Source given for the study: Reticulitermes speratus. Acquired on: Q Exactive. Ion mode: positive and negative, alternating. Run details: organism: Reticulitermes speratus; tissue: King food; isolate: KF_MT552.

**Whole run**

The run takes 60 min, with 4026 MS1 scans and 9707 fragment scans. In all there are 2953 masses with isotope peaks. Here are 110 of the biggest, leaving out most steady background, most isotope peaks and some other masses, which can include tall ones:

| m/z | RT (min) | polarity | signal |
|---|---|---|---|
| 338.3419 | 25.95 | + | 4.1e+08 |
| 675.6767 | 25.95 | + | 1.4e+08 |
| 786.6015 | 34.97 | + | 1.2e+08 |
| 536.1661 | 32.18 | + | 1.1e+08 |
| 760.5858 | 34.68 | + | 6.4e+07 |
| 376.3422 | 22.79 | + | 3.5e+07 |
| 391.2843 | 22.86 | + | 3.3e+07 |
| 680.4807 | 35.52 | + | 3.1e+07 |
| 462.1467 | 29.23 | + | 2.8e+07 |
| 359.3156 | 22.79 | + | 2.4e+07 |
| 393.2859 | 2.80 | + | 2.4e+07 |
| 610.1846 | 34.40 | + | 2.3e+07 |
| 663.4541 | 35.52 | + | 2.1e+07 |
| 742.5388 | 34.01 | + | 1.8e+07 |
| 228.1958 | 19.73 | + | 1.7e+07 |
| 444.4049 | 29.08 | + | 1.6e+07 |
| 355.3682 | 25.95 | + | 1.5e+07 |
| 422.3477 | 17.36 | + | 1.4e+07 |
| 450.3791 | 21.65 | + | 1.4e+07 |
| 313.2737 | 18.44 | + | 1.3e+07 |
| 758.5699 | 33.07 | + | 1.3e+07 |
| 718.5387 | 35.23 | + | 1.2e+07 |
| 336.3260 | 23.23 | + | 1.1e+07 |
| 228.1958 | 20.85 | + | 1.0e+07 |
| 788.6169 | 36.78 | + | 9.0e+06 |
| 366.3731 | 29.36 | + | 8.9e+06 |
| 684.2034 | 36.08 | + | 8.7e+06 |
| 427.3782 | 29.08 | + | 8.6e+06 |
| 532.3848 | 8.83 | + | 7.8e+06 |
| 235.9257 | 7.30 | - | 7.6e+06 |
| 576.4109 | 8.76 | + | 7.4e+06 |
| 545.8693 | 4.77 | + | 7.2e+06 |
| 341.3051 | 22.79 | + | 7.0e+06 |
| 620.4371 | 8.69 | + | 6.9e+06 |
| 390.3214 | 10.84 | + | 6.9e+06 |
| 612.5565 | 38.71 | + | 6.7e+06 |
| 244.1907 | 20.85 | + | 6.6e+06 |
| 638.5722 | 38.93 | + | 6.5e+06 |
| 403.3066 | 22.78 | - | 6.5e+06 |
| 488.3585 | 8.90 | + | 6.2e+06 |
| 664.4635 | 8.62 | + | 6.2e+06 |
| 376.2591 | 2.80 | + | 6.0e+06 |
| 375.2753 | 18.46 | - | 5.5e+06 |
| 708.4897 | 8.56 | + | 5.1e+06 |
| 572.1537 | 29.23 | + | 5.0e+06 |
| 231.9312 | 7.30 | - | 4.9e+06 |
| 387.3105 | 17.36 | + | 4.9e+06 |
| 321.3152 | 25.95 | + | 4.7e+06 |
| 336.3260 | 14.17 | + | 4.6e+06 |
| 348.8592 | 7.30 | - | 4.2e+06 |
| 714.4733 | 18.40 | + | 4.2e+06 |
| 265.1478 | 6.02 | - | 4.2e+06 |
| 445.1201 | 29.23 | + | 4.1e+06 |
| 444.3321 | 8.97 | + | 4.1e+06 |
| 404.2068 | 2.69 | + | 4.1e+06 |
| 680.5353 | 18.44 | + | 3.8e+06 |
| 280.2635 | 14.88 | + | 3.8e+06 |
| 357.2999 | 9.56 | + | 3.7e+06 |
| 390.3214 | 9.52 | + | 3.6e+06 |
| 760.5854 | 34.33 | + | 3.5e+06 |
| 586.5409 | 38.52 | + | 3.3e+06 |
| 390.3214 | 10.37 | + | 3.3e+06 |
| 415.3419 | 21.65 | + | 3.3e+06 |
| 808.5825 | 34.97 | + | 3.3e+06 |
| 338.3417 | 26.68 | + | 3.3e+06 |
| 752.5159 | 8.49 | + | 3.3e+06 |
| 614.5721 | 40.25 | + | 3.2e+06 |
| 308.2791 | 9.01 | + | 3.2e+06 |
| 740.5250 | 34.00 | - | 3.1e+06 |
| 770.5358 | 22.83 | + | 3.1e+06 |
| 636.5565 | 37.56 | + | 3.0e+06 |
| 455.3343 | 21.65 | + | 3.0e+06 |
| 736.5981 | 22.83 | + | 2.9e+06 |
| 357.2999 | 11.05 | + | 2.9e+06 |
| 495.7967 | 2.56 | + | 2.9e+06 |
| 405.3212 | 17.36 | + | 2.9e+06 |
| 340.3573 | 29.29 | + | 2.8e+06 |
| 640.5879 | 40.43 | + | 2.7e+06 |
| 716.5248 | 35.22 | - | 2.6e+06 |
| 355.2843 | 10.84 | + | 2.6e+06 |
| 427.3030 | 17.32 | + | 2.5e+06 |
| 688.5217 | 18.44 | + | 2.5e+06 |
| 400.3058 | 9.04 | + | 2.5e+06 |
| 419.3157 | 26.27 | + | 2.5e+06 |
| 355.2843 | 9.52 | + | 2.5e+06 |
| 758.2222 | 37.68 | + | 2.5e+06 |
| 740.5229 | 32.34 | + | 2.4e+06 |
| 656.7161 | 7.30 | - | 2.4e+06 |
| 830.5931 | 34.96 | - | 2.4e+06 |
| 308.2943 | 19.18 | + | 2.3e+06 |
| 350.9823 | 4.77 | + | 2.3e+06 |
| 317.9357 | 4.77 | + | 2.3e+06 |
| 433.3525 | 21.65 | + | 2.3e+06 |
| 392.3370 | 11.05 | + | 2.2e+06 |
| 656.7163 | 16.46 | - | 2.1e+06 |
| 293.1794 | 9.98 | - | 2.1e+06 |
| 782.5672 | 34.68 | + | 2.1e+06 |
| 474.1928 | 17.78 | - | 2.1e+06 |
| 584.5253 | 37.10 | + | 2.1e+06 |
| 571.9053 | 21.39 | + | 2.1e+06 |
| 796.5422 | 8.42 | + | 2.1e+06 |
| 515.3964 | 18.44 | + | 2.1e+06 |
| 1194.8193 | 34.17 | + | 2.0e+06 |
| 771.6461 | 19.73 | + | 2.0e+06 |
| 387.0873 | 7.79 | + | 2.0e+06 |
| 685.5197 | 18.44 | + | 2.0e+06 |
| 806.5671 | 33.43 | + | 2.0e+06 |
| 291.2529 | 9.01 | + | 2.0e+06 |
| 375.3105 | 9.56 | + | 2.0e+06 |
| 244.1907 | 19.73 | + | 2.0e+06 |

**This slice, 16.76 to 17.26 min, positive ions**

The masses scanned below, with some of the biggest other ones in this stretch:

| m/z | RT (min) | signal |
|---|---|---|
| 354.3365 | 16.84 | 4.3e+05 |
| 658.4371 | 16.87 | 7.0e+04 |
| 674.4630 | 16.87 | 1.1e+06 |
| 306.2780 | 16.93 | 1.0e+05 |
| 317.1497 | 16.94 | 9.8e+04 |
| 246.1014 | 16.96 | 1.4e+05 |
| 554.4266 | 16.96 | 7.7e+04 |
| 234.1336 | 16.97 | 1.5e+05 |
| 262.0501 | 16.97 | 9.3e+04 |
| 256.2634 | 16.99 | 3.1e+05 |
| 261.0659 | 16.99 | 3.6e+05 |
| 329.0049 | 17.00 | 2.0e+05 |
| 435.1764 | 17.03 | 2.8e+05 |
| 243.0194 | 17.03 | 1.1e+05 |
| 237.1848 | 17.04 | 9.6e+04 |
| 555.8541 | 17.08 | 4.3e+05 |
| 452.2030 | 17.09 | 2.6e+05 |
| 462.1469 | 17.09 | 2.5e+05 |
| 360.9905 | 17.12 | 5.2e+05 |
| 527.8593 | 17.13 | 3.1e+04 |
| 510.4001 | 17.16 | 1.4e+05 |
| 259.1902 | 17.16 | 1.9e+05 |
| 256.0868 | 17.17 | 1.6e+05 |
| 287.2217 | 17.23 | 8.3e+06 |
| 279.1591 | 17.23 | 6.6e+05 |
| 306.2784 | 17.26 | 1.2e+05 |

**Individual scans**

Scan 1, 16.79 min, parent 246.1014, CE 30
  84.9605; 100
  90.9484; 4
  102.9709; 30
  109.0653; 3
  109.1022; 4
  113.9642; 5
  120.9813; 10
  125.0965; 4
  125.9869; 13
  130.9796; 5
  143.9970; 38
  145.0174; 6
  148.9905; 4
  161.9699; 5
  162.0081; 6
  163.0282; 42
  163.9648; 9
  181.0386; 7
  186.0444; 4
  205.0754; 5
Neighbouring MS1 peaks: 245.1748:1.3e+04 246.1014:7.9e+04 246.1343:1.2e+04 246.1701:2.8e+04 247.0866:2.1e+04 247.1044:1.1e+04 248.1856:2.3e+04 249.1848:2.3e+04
Likely calcium adduct ion: CaC9H20NO4+.

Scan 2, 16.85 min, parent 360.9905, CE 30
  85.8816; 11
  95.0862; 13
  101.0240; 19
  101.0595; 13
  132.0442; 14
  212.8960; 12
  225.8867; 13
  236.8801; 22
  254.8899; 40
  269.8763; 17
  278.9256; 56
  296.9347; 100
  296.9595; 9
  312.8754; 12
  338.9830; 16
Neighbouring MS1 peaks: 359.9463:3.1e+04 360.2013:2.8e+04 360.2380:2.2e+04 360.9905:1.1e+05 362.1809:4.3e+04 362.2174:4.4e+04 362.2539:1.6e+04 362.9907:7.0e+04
Reads as inorganic or metal-containing ion.

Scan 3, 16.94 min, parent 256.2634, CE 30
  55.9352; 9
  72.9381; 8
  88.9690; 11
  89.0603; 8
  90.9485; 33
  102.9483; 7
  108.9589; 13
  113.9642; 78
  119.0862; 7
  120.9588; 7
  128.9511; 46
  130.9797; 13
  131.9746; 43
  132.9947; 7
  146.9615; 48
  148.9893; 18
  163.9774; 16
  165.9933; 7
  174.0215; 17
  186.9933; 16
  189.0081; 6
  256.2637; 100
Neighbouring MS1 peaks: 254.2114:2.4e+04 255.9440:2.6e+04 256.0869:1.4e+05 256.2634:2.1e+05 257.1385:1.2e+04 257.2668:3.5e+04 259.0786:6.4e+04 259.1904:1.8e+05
Ion formula probably C16H34NO+. The call may need more than this one scan. Much of the strong signal is not assigned to this ion.

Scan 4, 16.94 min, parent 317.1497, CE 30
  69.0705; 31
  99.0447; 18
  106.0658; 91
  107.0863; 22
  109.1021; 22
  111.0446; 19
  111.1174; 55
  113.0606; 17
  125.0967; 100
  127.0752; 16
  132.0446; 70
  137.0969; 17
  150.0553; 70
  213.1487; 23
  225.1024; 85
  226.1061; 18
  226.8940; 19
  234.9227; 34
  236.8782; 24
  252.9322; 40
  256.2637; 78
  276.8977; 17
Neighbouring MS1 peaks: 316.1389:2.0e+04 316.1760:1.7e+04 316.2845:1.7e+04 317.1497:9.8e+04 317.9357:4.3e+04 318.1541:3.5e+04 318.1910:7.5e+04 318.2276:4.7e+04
Candidate ion formulas, none certain: C17H21N2O4+ 0.82. Top candidate: [M+H]+ of C17H20N2O4. Assuming C17H21N2O4+: peaks explained: 225.1024 C14H13N2O+, 150.0553 C8H8NO2+, 137.0969 C9H13O+, 132.0446 C8H6NO+, 127.0752 C7H11O2+, 125.0967 C8H13O+, 113.0606 C6H9O2+, 111.1174 C8H15+, 111.0446 C6H7O2+, 109.1021 C8H13+, 107.0863 C8H11+, 106.0658 C7H8N+, 99.0447 C5H7O2+, 69.0705 C5H9+.

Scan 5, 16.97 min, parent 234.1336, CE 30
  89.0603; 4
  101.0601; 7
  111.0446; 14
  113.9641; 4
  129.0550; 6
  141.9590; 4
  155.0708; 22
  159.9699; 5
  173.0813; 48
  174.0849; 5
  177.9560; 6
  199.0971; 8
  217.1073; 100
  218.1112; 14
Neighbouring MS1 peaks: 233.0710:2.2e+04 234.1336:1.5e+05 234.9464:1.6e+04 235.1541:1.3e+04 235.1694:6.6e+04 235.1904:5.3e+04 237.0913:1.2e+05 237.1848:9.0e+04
The ion is C10H20NO5+.
Fragment ions:
- 101.0601 = C5H9O2+
- 111.0446 = C6H7O2+
- 129.0550 = C6H9O3+
- 155.0708 = C8H11O3+
- 173.0813 = C8H13O4+ (C2H7NO lost)
- 199.0971 = C10H15O4+ (H2O + NH3 lost)
- 217.1073 = C10H17O5+ (NH3 lost)

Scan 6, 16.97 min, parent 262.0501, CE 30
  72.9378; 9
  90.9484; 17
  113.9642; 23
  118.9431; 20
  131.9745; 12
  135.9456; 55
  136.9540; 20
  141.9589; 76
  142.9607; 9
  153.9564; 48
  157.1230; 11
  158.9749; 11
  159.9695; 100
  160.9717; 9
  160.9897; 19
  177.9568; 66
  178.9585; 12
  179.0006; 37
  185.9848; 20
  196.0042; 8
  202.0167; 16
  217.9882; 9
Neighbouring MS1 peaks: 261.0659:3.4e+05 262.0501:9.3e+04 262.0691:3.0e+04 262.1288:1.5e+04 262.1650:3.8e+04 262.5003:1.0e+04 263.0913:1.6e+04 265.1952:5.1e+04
Reads as inorganic or metal-containing ion. The spectrum may be mixed.

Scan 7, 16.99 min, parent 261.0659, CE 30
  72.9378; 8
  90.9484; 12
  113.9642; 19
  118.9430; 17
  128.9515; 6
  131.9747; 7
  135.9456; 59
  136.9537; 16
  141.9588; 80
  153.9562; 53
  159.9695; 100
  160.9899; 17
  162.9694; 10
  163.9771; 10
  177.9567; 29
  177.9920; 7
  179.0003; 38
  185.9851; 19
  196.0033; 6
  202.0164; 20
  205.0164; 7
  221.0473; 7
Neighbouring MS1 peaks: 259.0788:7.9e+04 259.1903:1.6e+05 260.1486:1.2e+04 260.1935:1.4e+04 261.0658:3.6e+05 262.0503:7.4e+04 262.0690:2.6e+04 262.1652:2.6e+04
Likely iron adduct ion: FeC9H19NO4+.

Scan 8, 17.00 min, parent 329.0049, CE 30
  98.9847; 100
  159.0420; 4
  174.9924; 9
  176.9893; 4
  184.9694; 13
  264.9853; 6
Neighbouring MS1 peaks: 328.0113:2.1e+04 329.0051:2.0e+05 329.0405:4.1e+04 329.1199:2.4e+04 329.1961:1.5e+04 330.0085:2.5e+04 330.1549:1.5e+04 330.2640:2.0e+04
Reads as inorganic or metal-containing ion. This scan alone may not settle the call.

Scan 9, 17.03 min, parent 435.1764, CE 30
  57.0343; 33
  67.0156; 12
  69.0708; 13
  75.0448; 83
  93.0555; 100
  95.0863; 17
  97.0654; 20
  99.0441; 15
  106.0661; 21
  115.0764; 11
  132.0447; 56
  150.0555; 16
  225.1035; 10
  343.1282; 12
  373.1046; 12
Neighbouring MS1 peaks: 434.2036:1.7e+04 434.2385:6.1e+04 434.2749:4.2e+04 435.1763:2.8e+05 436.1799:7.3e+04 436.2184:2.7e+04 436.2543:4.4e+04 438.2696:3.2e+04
Ion formula probably C21H27N2O8+.
Fragment ions:
- 57.0343 = C3H5O+
- 69.0708 = C5H9+
- 75.0448 = C3H7O2+
- 93.0555 = C3H9O3+
- 95.0863 = C7H11+
- 97.0654 = C6H9O+
- 99.0441 = C5H7O2+
- 106.0661 = C7H8N+
- 115.0764 = C6H11O2+
- 132.0447 = C8H6NO+
- 150.0555 = C8H8NO2+
- 225.1035 = C14H13N2O+
- 373.1046 = C18H17N2O7+
Possible structures for C21H26N2O8 [M+H]+ (probability):
- O=C(Nc1ccc(Cc2ccc(NC(=O)OCC(O)CO)cc2)cc1)OCC(O)CO (in silico) 0.18
- something else 0.82

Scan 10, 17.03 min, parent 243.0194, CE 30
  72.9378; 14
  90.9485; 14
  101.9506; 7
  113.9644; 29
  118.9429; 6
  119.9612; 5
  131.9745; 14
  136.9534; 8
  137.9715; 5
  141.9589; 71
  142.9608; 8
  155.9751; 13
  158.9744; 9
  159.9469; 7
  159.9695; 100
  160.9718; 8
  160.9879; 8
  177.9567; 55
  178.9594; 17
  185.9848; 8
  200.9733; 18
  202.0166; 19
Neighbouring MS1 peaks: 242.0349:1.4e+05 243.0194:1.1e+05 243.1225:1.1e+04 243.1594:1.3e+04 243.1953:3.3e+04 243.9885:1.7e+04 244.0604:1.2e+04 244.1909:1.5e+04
Reads as inorganic or metal-containing ion.

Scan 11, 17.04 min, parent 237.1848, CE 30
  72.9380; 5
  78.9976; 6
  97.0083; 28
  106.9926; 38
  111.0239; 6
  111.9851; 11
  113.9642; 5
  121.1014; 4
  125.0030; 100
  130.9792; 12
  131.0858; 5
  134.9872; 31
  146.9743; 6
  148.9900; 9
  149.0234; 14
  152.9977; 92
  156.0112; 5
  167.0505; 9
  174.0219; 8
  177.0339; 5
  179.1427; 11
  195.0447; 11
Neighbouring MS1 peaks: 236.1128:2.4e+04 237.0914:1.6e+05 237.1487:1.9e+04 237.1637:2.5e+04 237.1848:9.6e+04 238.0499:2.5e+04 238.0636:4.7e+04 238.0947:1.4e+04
Ion formula probably C15H25O2+. The call may need more than this one scan. Much of the strong signal is not assigned to this ion. The spectrum may be mixed.

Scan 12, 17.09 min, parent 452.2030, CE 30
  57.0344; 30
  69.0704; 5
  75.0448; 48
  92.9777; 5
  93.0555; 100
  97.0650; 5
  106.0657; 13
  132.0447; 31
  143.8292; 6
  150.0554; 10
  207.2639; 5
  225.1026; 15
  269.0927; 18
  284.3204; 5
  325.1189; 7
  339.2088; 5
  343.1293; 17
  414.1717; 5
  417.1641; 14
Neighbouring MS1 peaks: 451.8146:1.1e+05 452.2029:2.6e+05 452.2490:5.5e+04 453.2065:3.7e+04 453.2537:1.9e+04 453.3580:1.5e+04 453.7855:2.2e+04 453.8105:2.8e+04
Likely formula C21H26N2O8 ([M+NH4]+, ion C21H30N3O8+). Class: Benzene and substituted derivatives.
Fragment ions:
- 57.0344 = C3H5O+
- 69.0704 = C5H9+
- 75.0448 = C3H7O2+
- 93.0555 = C3H9O3+
- 97.0650 = C6H9O+
- 106.0657 = C7H8N+
- 132.0447 = C8H6NO+
- 150.0554 = C8H8NO2+
- 225.1026 = C14H13N2O+
- 325.1189 = C18H17N2O4+
- 343.1293 = C18H19N2O5+
Possible structures for C21H26N2O8 [M+NH4]+ (probability):
- O=C(Nc1ccc(Cc2ccc(NC(=O)OCC(O)CO)cc2)cc1)OCC(O)CO (in silico) 0.21
- O=C(Nc1ccc(Cc2ccc(NC(=O)OC(CO)CO)cc2)cc1)OC(CO)CO 0.06
- something else 0.73

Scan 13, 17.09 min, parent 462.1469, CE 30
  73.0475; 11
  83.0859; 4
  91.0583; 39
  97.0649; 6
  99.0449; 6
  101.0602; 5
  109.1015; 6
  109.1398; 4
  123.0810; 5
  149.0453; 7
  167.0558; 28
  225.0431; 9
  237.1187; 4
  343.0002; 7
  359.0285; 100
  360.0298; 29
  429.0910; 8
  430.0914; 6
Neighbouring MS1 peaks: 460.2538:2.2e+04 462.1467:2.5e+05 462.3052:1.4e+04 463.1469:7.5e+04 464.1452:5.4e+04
Reads as siloxane background ion.

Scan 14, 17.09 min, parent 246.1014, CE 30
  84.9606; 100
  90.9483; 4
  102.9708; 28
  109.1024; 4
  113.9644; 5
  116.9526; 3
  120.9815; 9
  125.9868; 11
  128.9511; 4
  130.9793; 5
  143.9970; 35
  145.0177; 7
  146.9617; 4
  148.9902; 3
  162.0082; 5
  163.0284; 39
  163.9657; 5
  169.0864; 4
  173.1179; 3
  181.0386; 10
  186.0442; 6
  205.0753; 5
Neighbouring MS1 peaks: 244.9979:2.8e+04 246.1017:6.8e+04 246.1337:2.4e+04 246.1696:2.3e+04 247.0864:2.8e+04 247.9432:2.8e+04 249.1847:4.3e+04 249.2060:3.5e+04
Likely calcium adduct ion: CaC9H20NO4+.

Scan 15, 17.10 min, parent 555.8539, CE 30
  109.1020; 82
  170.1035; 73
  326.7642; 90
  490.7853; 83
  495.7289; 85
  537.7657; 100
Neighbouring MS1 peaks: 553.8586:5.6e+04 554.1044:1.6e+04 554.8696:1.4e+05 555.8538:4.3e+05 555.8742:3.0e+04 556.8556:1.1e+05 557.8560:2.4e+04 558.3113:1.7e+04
Reads as inorganic or metal-containing ion.

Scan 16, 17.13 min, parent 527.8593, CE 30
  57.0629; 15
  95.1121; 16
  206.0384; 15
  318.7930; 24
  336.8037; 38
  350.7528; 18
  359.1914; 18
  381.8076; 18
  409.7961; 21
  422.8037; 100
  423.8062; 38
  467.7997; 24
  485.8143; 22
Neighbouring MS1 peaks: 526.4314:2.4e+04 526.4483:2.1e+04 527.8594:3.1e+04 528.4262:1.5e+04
Reads as inorganic or metal-containing ion.

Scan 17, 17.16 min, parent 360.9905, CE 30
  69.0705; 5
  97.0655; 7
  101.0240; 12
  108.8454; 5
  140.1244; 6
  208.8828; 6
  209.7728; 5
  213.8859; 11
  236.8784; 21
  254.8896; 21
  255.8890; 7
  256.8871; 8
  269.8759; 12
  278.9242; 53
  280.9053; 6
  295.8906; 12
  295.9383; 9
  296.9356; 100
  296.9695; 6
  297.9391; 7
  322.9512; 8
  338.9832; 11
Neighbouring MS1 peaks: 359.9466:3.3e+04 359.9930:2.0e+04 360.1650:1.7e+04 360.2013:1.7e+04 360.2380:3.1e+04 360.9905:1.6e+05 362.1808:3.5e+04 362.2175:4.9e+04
Reads as inorganic or metal-containing ion.

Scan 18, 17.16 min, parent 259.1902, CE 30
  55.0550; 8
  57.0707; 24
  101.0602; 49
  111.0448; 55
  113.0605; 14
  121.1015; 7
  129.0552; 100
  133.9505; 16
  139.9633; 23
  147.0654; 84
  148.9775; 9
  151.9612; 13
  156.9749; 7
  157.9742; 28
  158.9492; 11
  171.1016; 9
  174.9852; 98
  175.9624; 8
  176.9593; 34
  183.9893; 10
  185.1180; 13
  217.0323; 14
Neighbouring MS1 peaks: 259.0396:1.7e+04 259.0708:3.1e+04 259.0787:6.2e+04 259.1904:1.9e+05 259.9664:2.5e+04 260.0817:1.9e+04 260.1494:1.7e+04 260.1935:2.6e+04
Likely formula C14H26O4 ([M+H]+, ion C14H27O4+).
Fragment ions:
- 55.0550 = C4H7+
- 57.0707 = C4H9+
- 101.0602 = C5H9O2+
- 111.0448 = C6H7O2+
- 113.0605 = C6H9O2+
- 121.1015 = C9H13+
- 129.0552 = C6H9O3+
- 147.0654 = C6H11O4+
- 171.1016 = C9H15O3+ (C5H12O lost)
- 185.1180 = C10H17O3+ (C4H10O lost)

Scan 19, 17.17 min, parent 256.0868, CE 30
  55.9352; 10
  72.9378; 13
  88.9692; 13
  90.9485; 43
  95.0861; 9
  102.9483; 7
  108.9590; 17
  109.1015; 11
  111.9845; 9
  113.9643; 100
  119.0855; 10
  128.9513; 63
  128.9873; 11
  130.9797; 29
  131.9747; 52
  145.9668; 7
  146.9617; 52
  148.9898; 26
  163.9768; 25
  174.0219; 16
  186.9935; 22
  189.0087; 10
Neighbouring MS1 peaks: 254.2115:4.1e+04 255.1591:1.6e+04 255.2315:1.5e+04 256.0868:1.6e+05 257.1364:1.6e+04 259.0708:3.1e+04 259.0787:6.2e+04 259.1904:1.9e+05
Likely iron adduct ion: FeC10H20N2O2+.

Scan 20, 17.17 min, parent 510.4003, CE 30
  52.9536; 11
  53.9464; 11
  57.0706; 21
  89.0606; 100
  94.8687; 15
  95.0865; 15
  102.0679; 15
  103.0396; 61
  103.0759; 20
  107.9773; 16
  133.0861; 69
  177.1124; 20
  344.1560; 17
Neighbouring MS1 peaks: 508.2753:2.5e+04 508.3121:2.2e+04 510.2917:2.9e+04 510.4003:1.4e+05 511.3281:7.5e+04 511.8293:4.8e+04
Ion formula probably C26H56NO8+. The call may need more than this one scan.
Fragment ions:
- 57.0706 = C4H9+
- 89.0606 = C4H9O2+
- 95.0865 = C7H11+
- 103.0396 = C4H7O3+
- 103.0759 = C5H11O2+
- 133.0861 = C6H13O3+
- 177.1124 = C8H17O4+

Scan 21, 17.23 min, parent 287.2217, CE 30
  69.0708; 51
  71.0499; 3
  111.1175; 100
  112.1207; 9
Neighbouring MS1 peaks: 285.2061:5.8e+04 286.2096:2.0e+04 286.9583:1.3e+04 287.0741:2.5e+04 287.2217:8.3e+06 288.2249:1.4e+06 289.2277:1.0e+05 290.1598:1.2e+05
2,2,4-Trimethyl-1,3-pentadienol diisobutyrate, CC(C)C(=O)OCC(C)(C)C(OC(=O)C(C)C)C(C)C; C16H30O4, [M+H]+. No standard was run. Class: Carboxylic acids and derivatives.
Fragment ions:
- 69.0708 = C5H9+
- 111.1175 = C8H15+
Possible structures for C16H30O4 [M+H]+ (probability):
- 2,2,4-Trimethyl-1,3-pentadienol diisobutyrate, CC(C)C(=O)OCC(C)(C)C(OC(=O)C(C)C)C(C)C 0.93
- something else 0.07

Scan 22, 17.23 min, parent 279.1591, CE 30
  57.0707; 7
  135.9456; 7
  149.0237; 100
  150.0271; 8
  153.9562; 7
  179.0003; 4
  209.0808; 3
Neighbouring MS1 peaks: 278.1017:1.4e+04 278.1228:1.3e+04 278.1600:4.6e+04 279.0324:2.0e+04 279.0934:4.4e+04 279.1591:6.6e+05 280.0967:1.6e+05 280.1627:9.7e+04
Likely formula C16H22O4 ([M+H]+, ion C16H23O4+). Class: Benzene and substituted derivatives.
Fragment ions:
- 57.0707 = C4H9+
- 149.0237 = C8H5O3+

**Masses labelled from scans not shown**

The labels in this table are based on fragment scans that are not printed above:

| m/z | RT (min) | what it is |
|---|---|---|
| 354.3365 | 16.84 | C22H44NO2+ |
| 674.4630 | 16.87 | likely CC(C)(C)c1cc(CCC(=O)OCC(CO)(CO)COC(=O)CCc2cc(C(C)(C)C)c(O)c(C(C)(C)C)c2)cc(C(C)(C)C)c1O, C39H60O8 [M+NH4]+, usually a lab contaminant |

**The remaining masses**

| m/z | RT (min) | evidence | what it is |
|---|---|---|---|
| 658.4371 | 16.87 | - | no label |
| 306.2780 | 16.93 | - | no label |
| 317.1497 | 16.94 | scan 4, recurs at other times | no label (perhaps background, or a peak's tail) |
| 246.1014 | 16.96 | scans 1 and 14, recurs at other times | probably a calcium adduct ion (perhaps background, or a peak's tail) |
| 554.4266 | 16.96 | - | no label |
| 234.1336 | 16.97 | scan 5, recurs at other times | C10H20NO5+ (perhaps background, or a peak's tail) |
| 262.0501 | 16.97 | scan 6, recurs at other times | probably an inorganic or metal-containing ion (perhaps background, or a peak's tail) |
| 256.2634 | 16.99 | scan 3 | tentatively C16H34NO+ (the spectrum may be mixed) |
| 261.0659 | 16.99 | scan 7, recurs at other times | probably an iron adduct ion (perhaps background, or a peak's tail) |
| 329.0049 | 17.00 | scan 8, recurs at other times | probably an inorganic or metal-containing ion (perhaps background, or a peak's tail) |
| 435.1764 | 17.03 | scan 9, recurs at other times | tentatively C21H27N2O8+ (perhaps background, or a peak's tail) |
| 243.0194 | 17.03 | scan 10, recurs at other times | probably an inorganic or metal-containing ion (perhaps background, or a peak's tail) |
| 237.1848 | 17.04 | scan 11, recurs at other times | tentatively C15H25O2+ (the spectrum may be mixed) (perhaps background, or a peak's tail) |
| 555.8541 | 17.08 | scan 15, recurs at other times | probably an inorganic or metal-containing ion (perhaps background, or a peak's tail) |
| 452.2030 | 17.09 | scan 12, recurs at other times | probably C21H26N2O8 [M+NH4]+ (perhaps background, or a peak's tail) |
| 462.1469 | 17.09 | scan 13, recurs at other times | probably a siloxane background ion (perhaps background, or a peak's tail) |
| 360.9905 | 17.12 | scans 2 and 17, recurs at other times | probably an inorganic or metal-containing ion (perhaps background, or a peak's tail) |
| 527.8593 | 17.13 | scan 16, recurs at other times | probably an inorganic or metal-containing ion (perhaps background, or a peak's tail) |
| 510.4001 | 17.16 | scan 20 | tentatively C26H56NO8+ |
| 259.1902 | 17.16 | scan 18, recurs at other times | probably C14H26O4 [M+H]+ (perhaps background, or a peak's tail) |
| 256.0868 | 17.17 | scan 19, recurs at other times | probably an iron adduct ion (perhaps background, or a peak's tail) |
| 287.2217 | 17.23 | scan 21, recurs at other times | 2,2,4-Trimethyl-1,3-pentadienol diisobutyrate, C16H30O4 [M+H]+, usually a lab contaminant (perhaps background, or a peak's tail) |
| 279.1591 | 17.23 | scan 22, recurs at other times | probably C16H22O4 [M+H]+ (perhaps background, or a peak's tail) |
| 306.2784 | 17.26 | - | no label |